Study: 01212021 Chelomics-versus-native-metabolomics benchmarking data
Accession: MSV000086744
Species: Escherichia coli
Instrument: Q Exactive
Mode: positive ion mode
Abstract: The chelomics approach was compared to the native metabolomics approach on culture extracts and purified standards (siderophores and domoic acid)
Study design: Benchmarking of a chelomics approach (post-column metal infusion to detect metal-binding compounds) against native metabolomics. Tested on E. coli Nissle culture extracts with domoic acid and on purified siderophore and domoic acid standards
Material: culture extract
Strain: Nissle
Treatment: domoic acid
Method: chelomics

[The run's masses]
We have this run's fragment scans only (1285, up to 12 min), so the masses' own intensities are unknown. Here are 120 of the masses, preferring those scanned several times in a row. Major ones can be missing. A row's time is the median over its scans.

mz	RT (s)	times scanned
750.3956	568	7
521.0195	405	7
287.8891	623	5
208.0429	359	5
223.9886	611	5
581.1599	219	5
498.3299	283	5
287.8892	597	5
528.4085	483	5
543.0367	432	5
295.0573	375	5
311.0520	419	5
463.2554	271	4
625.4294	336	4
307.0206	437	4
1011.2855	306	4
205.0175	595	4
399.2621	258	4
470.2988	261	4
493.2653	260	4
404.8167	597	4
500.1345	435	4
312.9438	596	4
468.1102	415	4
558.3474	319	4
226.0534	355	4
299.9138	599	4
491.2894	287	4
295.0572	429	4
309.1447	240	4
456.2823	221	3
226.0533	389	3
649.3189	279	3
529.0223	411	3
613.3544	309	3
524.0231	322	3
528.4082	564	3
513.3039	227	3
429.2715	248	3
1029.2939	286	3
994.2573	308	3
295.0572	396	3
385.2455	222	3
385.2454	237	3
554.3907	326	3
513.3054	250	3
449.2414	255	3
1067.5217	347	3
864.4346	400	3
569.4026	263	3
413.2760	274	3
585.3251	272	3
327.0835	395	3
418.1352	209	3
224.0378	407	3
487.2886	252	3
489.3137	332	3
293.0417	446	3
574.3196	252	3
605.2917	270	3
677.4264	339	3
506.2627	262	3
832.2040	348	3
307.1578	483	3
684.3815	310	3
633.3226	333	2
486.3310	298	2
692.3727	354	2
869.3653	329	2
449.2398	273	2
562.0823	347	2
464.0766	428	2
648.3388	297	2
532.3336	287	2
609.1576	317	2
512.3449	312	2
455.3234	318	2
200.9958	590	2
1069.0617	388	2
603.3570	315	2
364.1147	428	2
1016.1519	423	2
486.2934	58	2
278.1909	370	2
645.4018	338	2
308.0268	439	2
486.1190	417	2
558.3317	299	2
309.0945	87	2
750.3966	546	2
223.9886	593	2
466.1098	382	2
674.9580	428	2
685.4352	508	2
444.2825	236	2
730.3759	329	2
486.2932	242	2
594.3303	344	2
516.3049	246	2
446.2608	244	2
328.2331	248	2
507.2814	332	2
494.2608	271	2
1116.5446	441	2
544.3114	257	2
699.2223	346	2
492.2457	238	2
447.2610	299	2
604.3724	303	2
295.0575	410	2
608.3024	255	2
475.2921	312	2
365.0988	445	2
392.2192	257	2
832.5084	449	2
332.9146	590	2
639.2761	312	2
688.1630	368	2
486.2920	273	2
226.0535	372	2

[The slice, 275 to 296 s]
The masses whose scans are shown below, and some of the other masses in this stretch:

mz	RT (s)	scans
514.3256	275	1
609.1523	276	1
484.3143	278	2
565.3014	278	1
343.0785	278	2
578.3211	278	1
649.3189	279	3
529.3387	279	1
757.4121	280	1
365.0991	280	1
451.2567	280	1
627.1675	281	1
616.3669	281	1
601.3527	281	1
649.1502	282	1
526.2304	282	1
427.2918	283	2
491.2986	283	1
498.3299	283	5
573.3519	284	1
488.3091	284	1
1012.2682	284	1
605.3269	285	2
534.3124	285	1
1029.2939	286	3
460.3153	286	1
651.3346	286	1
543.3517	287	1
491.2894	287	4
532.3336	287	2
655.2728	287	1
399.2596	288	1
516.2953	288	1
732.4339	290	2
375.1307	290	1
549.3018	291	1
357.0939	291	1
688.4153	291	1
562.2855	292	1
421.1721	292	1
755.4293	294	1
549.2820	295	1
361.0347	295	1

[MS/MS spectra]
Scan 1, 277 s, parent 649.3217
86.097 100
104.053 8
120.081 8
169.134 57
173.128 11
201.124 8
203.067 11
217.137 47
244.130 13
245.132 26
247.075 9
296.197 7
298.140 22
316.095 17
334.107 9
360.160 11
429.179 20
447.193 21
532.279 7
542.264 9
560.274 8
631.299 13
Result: Low-mass fragments fit 169.134 C9H17N2O+, 120.081 C8H10N+, 86.097 C5H12N+. Formula: undetermined. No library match.

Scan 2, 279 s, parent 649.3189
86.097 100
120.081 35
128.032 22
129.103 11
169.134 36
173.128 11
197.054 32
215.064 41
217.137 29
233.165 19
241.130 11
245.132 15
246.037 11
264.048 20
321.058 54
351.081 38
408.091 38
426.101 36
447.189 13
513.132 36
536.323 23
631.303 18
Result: Low-mass fragments fit 169.134 C9H17N2O+, 129.103 C6H13N2O+, 120.081 C8H10N+, 86.097 C5H12N+. Formula: undetermined. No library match.

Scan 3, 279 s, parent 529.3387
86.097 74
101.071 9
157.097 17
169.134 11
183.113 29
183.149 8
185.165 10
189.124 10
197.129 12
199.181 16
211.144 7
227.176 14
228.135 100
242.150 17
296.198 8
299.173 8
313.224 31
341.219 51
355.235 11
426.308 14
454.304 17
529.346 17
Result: Low-mass fragments fit 169.134 C9H17N2O+, 157.097 C7H13N2O2+, 101.071 C4H9N2O+, 86.097 C5H12N+. Ranked ion formulas (unconfirmed): C29H45N4O5+, score 0.15. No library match.

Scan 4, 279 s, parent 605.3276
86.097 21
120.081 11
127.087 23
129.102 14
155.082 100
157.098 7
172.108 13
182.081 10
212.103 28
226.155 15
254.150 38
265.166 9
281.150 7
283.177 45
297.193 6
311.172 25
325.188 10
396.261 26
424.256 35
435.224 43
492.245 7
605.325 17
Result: Ion C29H45N6O8+, likely [M+H]+ of C29H44N6O8; structure open.
Peaks:
- 86.097 = C5H12N+
- 120.081 = C8H10N+
- 127.087 = C6H11N2O+
- 129.102 = C6H13N2O+
- 155.082 = C7H11N2O2+
- 157.098 = C7H13N2O2+
- 172.108 = C7H14N3O2+
- 182.081 = C9H12NO3+
- 212.103 = C9H14N3O3+
- 226.155 = C11H20N3O2+
- 254.150 = C12H20N3O3+
- 265.166 = C13H21N4O2+
- 297.193 = C14H25N4O3+
- 325.188 = C15H25N4O4+
- 424.256 = C20H34N5O5+
- 435.224 = C21H31N4O6+
- 492.245 = C23H34N5O7+
- 605.325 = precursor

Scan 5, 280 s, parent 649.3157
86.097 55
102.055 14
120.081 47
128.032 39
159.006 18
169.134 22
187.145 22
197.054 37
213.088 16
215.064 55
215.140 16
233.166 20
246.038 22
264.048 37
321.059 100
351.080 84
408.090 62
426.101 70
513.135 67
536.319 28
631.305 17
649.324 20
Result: Losses from the precursor: H2O to 631.305. Low-mass fragments fit 169.134 C9H17N2O+, 120.081 C8H10N+, 102.055 C4H8NO2+, 86.097 C5H12N+. Formula: undetermined. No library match.

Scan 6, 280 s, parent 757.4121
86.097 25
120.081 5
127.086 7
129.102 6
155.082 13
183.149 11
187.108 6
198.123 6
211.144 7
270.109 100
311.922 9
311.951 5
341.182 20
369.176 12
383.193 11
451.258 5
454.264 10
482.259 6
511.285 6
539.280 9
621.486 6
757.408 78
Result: Low-mass fragments fit 120.081 C8H10N+, 86.097 C5H12N+. Ranked ion formulas (unconfirmed): C37H61N2O14+, score 0.13. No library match.

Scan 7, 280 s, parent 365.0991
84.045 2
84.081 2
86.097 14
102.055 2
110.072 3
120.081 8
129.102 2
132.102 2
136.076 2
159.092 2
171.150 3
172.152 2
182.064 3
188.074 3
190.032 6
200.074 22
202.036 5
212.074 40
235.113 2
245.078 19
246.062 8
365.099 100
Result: Ion formula probably C17H21N2O3S2+.
Peaks:
- 84.045 = C4H6NO+
- 84.081 = C5H10N+
- 86.097 = C5H12N+
- 102.055 = C4H8NO2+
- 120.081 = C8H10N+
- 129.102 = C6H13N2O+
- 136.076 = C8H10NO+
- 182.064 = C9H12NOS+
- 188.074 = C8H14NO2S+
- 190.032 = C10H8NOS+
- 200.074 = C9H14NO2S+
- 202.036 = C8H12NOS2+
- 212.074 = C10H14NO2S+
- 245.078 = C10H17N2OS2+
- 246.062 = C10H16NO2S2+
- 365.099 = precursor

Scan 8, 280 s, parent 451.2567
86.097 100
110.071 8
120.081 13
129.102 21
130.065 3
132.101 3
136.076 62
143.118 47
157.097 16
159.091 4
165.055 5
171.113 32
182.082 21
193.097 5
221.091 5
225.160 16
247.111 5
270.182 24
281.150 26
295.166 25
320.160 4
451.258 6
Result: Ion C22H35N4O6+, likely [M+H]+ of C22H34N4O6; structure open.
Peaks:
- 86.097 = C5H12N+
- 110.071 = C5H8N3+
- 120.081 = C8H10N+
- 129.102 = C6H13N2O+
- 136.076 = C8H10NO+
- 143.118 = C7H15N2O+
- 157.097 = C7H13N2O2+
- 165.055 = C9H9O3+
- 171.113 = C8H15N2O2+
- 182.082 = C9H12NO3+
- 193.097 = C10H13N2O2+
- 225.160 = C12H21N2O2+
- 247.111 = C18H15O+
- 270.182 = C13H24N3O3+
- 281.150 = C14H21N2O4+
- 295.166 = C15H23N2O4+
- 320.160 = C16H22N3O4+
- 451.258 = precursor

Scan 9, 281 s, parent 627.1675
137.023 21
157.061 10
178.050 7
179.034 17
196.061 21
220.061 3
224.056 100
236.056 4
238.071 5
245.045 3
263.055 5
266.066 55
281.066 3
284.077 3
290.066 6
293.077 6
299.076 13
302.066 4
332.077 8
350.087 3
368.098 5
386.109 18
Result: Ion C26H31N2O16+, likely [M+H]+ of C26H30N2O16; structure open. Class: Peptidomimetics.
Possible structures for C26H30N2O16 [M+H]+ (probability):
- O=C(NC(COC(=O)C(CO)NC(=O)c1cccc(O)c1O)C(=O)O)c1cc(C2OC(CO)C(O)C(O)C2O)cc(O)c1O 0.20
- O=C(NC(COC(=O)C(CO)NC(=O)c1cc(C2OC(CO)C(O)C(O)C2O)cc(O)c1O)C(=O)O)c1cccc(O)c1O 0.12
- not listed 0.68
Peaks:
- 137.023 = C7H5O3+
- 157.061 = C6H9N2O3+
- 178.050 = C9H8NO3+
- 179.034 = C9H7O4+
- 196.061 = C9H10NO4+
- 224.056 = C10H10NO5+
- 238.071 = C11H12NO5+
- 263.055 = C13H11O6+
- 266.066 = C12H12NO6+
- 290.066 = C14H12NO6+
- 293.077 = C13H13N2O6+
- 299.076 = C13H15O8+
- 332.077 = C16H14NO7+
- 368.098 = C16H18NO9+
- 386.109 = C16H20NO10+

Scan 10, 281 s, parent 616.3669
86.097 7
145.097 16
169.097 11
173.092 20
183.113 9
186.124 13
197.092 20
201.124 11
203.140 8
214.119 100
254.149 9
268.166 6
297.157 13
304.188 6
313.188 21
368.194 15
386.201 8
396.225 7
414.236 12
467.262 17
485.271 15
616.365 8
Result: Ion C27H50N7O9+, likely [M+H]+ of C27H49N7O9; structure open.
Peaks:
- 86.097 = C5H12N+
- 145.097 = C6H13N2O2+
- 169.097 = C8H13N2O2+
- 173.092 = C7H13N2O3+
- 183.113 = C9H15N2O2+
- 186.124 = C8H16N3O2+
- 197.092 = C9H13N2O3+
- 201.124 = C9H17N2O3+
- 203.140 = C9H19N2O3+
- 214.119 = C9H16N3O3+
- 254.149 = C12H20N3O3+
- 268.166 = C13H22N3O3+
- 297.157 = C13H21N4O4+
- 414.236 = C18H32N5O6+
- 467.262 = C21H35N6O6+
- 485.271 = C21H37N6O7+
- 616.365 = precursor

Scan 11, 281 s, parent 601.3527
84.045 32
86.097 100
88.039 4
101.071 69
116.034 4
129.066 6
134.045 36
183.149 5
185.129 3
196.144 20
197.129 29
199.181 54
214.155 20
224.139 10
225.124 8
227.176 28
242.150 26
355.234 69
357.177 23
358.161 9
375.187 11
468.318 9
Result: [M+H]+ of C27H48N6O9; a weak lead is CCC(C)C(NC(=O)C(CC(=O)O)NC(=O)C(CCC(N)=O)NC(=O)C(CC(C)C)NC(=O)C(N)CC(C)C)C(=O)O or something close to it.
Peaks:
- 84.045 = C4H6NO+
- 86.097 = C5H12N+
- 88.039 = C3H6NO2+
- 101.071 = C4H9N2O+
- 129.066 = C5H9N2O2+
- 134.045 = C4H8NO4+
- 183.149 = C10H19N2O+
- 196.144 = C10H18N3O+
- 197.129 = C10H17N2O2+
- 199.181 = C11H23N2O+
- 214.155 = C10H20N3O2+
- 224.139 = C11H18N3O2+
- 225.124 = C11H17N2O3+
- 227.176 = C12H23N2O2+
- 242.150 = C11H20N3O3+
- 357.177 = C15H25N4O6+
- 358.161 = C15H24N3O7+
- 375.187 = C15H27N4O7+

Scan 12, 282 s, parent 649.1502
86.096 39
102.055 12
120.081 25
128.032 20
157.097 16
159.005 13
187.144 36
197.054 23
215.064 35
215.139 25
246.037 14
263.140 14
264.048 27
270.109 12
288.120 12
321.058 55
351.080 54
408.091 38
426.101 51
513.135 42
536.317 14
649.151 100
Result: Comes out with scan 9, and the two masses fit one molecule, C26H30N2O16, as [M+H]+ there and [M+Na]+ here. So this ion is probably C26H30N2NaO16+.
Possible structures for C26H30N2O16 [M+Na]+ (probability):
- O=C(NC(COC(=O)C(CO)NC(=O)c1cc(C2OC(CO)C(O)C(O)C2O)cc(O)c1O)C(=O)O)c1cccc(O)c1O 0.10
- O=C(NC(COC(=O)C(CO)NC(=O)c1cccc(O)c1O)C(=O)O)c1cc(C2OC(CO)C(O)C(O)C2O)cc(O)c1O 0.07
- not listed 0.83
Peaks:
- 86.096 = C5H12N+
- 102.055 = C4H8NO2+
- 120.081 = C8H10N+
- 128.032 = C3H7NNaO3+
- 157.097 = C7H13N2O2+
- 159.005 = C7H4NaO3+
- 187.144 = C9H19N2O2+
- 197.054 = C6H10N2NaO4+
- 215.064 = C6H12N2NaO5+
- 215.139 = C10H19N2O3+
- 246.037 = C10H9NNaO5+
- 264.048 = C10H11NNaO6+
- 288.120 = C14H19NNaO4+
- 426.101 = C16H21NNaO11+
- 649.151 = precursor

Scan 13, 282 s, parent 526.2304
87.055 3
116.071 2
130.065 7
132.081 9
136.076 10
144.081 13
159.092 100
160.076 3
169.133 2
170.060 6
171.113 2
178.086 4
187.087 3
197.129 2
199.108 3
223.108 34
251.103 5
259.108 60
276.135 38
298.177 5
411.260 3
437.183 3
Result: Ion C26H32N5O7+, likely [M+H]+ of C26H31N5O7; structure open. Class: Polypeptides.
Possible structures for C26H31N5O7 [M+H]+ (probability):
- CC(NC(=O)C(Cc1c[nH]c2ccccc12)NC(=O)C(Cc1ccc(O)cc1)NC(=O)C(N)CO)C(=O)O (in silico) 0.21
- not listed 0.79
Peaks:
- 130.065 = C9H8N+
- 132.081 = C9H10N+
- 136.076 = C8H10NO+
- 144.081 = C10H10N+
- 159.092 = C10H11N2+
- 170.060 = C11H8NO+
- 178.086 = C10H12NO2+
- 223.108 = C11H15N2O3+
- 251.103 = C12H15N2O4+
- 259.108 = C14H15N2O3+
- 276.135 = C14H18N3O3+
- 298.177 = C14H24N3O4+

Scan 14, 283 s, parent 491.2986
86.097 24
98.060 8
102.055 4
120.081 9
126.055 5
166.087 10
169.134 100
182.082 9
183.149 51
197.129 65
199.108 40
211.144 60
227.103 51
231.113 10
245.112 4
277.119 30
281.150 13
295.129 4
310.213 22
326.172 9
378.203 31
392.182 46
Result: Ion formula probably C24H39N6O5+.
Peaks:
- 86.097 = C5H12N+
- 98.060 = C5H8NO+
- 120.081 = C8H10N+
- 126.055 = C6H8NO2+
- 166.087 = C9H12NO2+
- 169.134 = C9H17N2O+
- 182.082 = C9H12NO3+
- 183.149 = C10H19N2O+
- 197.129 = C10H17N2O2+
- 199.108 = C9H15N2O3+
- 211.144 = C11H19N2O2+
- 227.103 = C10H15N2O4+
- 231.113 = C13H15N2O2+
- 277.119 = C14H17N2O4+
- 281.150 = C14H21N2O4+
- 295.129 = C14H19N2O5+
- 310.213 = C16H28N3O3+
- 326.172 = C15H24N3O5+
- 378.203 = C19H28N3O5+
- 392.182 = C17H24N6O5+•

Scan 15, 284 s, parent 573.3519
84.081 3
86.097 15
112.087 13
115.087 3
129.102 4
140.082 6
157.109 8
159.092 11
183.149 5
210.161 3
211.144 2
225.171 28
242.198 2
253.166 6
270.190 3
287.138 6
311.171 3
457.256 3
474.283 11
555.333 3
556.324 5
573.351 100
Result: Ion C28H45N8O5+, likely [M+H]+ of C28H44N8O5; structure open. Class: Polypeptides.
Peaks:
- 84.081 = C5H10N+
- 86.097 = C5H12N+
- 112.087 = C5H10N3+
- 115.087 = C5H11N2O+
- 129.102 = C6H13N2O+
- 140.082 = C6H10N3O+
- 157.109 = C6H13N4O+
- 159.092 = C10H11N2+
- 183.149 = C10H19N2O+
- 210.161 = C11H20N3O+
- 211.144 = C11H19N2O2+
- 225.171 = C11H21N4O+
- 242.198 = C11H24N5O+
- 253.166 = C12H21N4O2+
- 457.256 = C23H33N6O4+
- 474.283 = C23H36N7O4+
- 556.324 = C28H42N7O5+
- 573.351 = precursor

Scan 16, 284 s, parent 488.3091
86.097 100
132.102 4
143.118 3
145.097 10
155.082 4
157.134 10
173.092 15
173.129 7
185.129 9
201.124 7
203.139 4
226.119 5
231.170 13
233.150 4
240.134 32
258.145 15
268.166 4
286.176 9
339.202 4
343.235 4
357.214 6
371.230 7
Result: Ion formula probably C22H42N5O7+. Another ion of the same compound would help confirm this.
Peaks:
- 86.097 = C5H12N+
- 132.102 = C6H14NO2+
- 145.097 = C6H13N2O2+
- 157.134 = C8H17N2O+
- 173.092 = C7H13N2O3+
- 173.129 = C8H17N2O2+
- 185.129 = C9H17N2O2+
- 201.124 = C9H17N2O3+
- 203.139 = C9H19N2O3+
- 226.119 = C10H16N3O3+
- 231.170 = C11H23N2O3+
- 233.150 = C10H21N2O4+
- 240.134 = C11H18N3O3+
- 258.145 = C11H20N3O4+
- 268.166 = C13H22N3O3+
- 286.176 = C13H24N3O4+
- 339.202 = C16H27N4O4+
- 343.235 = C16H31N4O4+
- 357.214 = C16H29N4O5+
- 371.230 = C17H31N4O5+

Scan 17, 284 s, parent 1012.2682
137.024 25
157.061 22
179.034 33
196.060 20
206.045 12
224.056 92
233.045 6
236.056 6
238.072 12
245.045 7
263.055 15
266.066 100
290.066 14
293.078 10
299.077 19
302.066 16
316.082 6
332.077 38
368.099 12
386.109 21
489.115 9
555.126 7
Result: [M+H]+ of C42H49N3O26; a weak lead is O=C(NC(COC(=O)C(COC(=O)C(CO)NC(=O)c1cc(C2OC(CO)C(O)C(O)C2O)cc(O)c1O)NC(=O)c1cc(C2OC(CO)C(O)C(O)C2O)cc(O)c1O)C(=O)O)c1cccc(O)c1O or something close to it.
Peaks:
- 137.024 = C7H5O3+
- 157.061 = C6H9N2O3+
- 179.034 = C9H7O4+
- 196.060 = C9H10NO4+
- 206.045 = C10H8NO4+
- 224.056 = C10H10NO5+
- 233.045 = C12H9O5+
- 236.056 = C11H10NO5+
- 238.072 = C11H12NO5+
- 245.045 = C13H9O5+
- 263.055 = C13H11O6+
- 266.066 = C12H12NO6+
- 290.066 = C14H12NO6+
- 293.078 = C13H13N2O6+
- 299.077 = C13H15O8+
- 302.066 = C15H12NO6+
- 316.082 = C16H14NO6+
- 332.077 = C16H14NO7+
- 368.099 = C16H18NO9+
- 386.109 = C16H20NO10+

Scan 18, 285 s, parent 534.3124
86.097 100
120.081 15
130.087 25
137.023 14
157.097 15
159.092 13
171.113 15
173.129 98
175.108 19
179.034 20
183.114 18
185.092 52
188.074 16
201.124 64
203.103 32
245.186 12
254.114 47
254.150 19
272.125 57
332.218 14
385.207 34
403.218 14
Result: Ion C23H44N5O9+, likely [M+H]+ of C23H43N5O9; structure open.
Peaks:
- 86.097 = C5H12N+
- 120.081 = C8H10N+
- 130.087 = C6H12NO2+
- 137.023 = C7H5O3+
- 157.097 = C7H13N2O2+
- 159.092 = C10H11N2+
- 171.113 = C8H15N2O2+
- 173.129 = C8H17N2O2+
- 175.108 = C7H15N2O3+
- 179.034 = C9H7O4+
- 183.114 = C9H15N2O2+
- 185.092 = C8H13N2O3+
- 201.124 = C9H17N2O3+
- 203.103 = C8H15N2O4+
- 245.186 = C12H25N2O3+
- 254.114 = C11H16N3O4+
- 254.150 = C12H20N3O3+
- 272.125 = C11H18N3O5+
- 332.218 = C15H30N3O5+
- 403.218 = C17H31N4O7+

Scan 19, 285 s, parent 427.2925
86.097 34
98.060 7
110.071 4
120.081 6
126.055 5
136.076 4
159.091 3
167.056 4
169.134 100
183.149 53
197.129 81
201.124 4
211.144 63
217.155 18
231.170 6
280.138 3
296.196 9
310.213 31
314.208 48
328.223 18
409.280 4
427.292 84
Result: Ion C21H39N4O5+, likely [M+H]+ of C21H38N4O5; structure open.
Possible structures for C21H38N4O5 [M+H]+ (probability):
- CCC(C)C(N)C(=O)N1CCCC1C(=O)NC(C(=O)NC(C(=O)O)C(C)C)C(C)C (in silico) 0.08
- CC(C)CC(N)C(=O)N1CCCC1C(=O)NC(C(=O)NC(C(=O)O)C(C)C)C(C)C (in silico) 0.07
- not listed 0.85
Peaks:
- 86.097 = C5H12N+
- 98.060 = C5H8NO+
- 120.081 = C8H10N+
- 126.055 = C6H8NO2+
- 169.134 = C9H17N2O+
- 183.149 = C10H19N2O+
- 197.129 = C10H17N2O2+
- 201.124 = C9H17N2O3+
- 211.144 = C11H19N2O2+
- 217.155 = C10H21N2O3+
- 231.170 = C11H23N2O3+
- 296.196 = C15H26N3O3+
- 310.213 = C16H28N3O3+
- 314.208 = C15H28N3O4+
- 328.223 = C16H30N3O4+
- 427.292 = precursor

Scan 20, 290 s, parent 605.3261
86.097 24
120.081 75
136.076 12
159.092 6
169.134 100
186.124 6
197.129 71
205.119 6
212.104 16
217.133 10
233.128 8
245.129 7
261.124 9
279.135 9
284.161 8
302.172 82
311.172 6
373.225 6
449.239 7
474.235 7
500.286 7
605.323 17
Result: Ion formula probably C29H45N6O8+. This scan alone may not settle the call.
Peaks:
- 86.097 = C5H12N+
- 120.081 = C8H10N+
- 136.076 = C8H10NO+
- 159.092 = C10H11N2+
- 169.134 = C9H17N2O+
- 186.124 = C8H16N3O2+
- 197.129 = C10H17N2O2+
- 205.119 = C8H17N2O4+
- 212.104 = C9H14N3O3+
- 233.128 = C13H17N2O2+
- 245.129 = C14H17N2O2+
- 261.124 = C14H17N2O3+
- 284.161 = C13H22N3O4+
- 302.172 = C13H24N3O5+
- 449.239 = C22H33N4O6+
- 474.235 = C23H32N5O6+
- 500.286 = C26H38N5O5+
- 605.323 = precursor

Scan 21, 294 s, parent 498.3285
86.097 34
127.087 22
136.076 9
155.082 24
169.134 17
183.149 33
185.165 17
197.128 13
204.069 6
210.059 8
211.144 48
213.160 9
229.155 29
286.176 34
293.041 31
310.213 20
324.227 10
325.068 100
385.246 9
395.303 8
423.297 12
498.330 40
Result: Ion C24H44N5O6+, likely [M+H]+ of C24H43N5O6; structure open. Class: Polypeptides.
Peaks:
- 86.097 = C5H12N+
- 127.087 = C6H11N2O+
- 136.076 = C8H10NO+
- 155.082 = C7H11N2O2+
- 169.134 = C9H17N2O+
- 183.149 = C10H19N2O+
- 185.165 = C10H21N2O+
- 197.128 = C10H17N2O2+
- 211.144 = C11H19N2O2+
- 213.160 = C11H21N2O2+
- 229.155 = C11H21N2O3+
- 286.176 = C13H24N3O4+
- 310.213 = C16H28N3O3+
- 324.227 = C17H30N3O3+
- 385.246 = C18H33N4O5+
- 395.303 = C21H39N4O3+
- 423.297 = C22H39N4O4+
- 498.330 = precursor

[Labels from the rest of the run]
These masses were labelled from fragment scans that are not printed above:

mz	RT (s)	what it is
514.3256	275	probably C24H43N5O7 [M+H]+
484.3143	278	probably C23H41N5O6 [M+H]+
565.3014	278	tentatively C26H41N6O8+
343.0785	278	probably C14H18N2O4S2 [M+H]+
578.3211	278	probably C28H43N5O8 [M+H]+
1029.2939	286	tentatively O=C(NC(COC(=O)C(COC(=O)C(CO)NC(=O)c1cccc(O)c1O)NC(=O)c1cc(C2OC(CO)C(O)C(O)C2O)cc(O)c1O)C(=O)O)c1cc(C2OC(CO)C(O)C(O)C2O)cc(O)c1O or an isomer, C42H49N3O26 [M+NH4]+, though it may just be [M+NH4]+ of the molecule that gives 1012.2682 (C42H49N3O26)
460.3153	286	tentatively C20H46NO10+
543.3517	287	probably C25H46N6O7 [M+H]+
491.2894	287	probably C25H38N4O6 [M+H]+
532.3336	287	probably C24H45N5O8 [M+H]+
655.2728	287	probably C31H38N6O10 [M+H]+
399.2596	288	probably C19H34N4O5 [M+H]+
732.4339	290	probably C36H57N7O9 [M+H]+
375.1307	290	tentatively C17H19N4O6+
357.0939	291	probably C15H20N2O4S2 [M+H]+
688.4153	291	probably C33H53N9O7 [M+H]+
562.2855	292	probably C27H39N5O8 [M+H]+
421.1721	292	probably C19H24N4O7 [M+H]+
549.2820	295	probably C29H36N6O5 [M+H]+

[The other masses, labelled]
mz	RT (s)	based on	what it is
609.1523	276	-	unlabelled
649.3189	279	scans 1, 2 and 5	unlabelled
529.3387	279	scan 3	unlabelled
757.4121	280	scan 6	unlabelled
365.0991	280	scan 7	tentatively C17H21N2O3S2+
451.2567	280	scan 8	probably C22H34N4O6 [M+H]+
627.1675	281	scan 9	probably C26H30N2O16 [M+H]+
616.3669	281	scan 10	probably C27H49N7O9 [M+H]+
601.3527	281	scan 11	tentatively CCC(C)C(NC(=O)C(CC(=O)O)NC(=O)C(CCC(N)=O)NC(=O)C(CC(C)C)NC(=O)C(N)CC(C)C)C(=O)O or an isomer, C27H48N6O9 [M+H]+
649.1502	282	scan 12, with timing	probably [M+Na]+ of the molecule that gives 627.1675 (C26H30N2O16)
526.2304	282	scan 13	probably C26H31N5O7 [M+H]+
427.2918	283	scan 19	probably C21H38N4O5 [M+H]+
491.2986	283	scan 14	tentatively C24H39N6O5+
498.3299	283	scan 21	probably C24H43N5O6 [M+H]+
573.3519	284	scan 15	probably C28H44N8O5 [M+H]+
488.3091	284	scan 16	tentatively C22H42N5O7+
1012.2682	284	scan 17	tentatively O=C(NC(COC(=O)C(COC(=O)C(CO)NC(=O)c1cc(C2OC(CO)C(O)C(O)C2O)cc(O)c1O)NC(=O)c1cc(C2OC(CO)C(O)C(O)C2O)cc(O)c1O)C(=O)O)c1cccc(O)c1O or an isomer, C42H49N3O26 [M+H]+
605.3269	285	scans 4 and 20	probably C29H44N6O8 [M+H]+
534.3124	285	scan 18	probably C23H43N5O9 [M+H]+
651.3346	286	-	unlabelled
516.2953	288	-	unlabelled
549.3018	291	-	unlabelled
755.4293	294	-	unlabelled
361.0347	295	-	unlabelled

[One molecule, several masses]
- At 281 s, 2 masses probably come from one molecule, C26H30N2O16: 627.1675 [M+H]+ and 649.1502 [M+Na]+.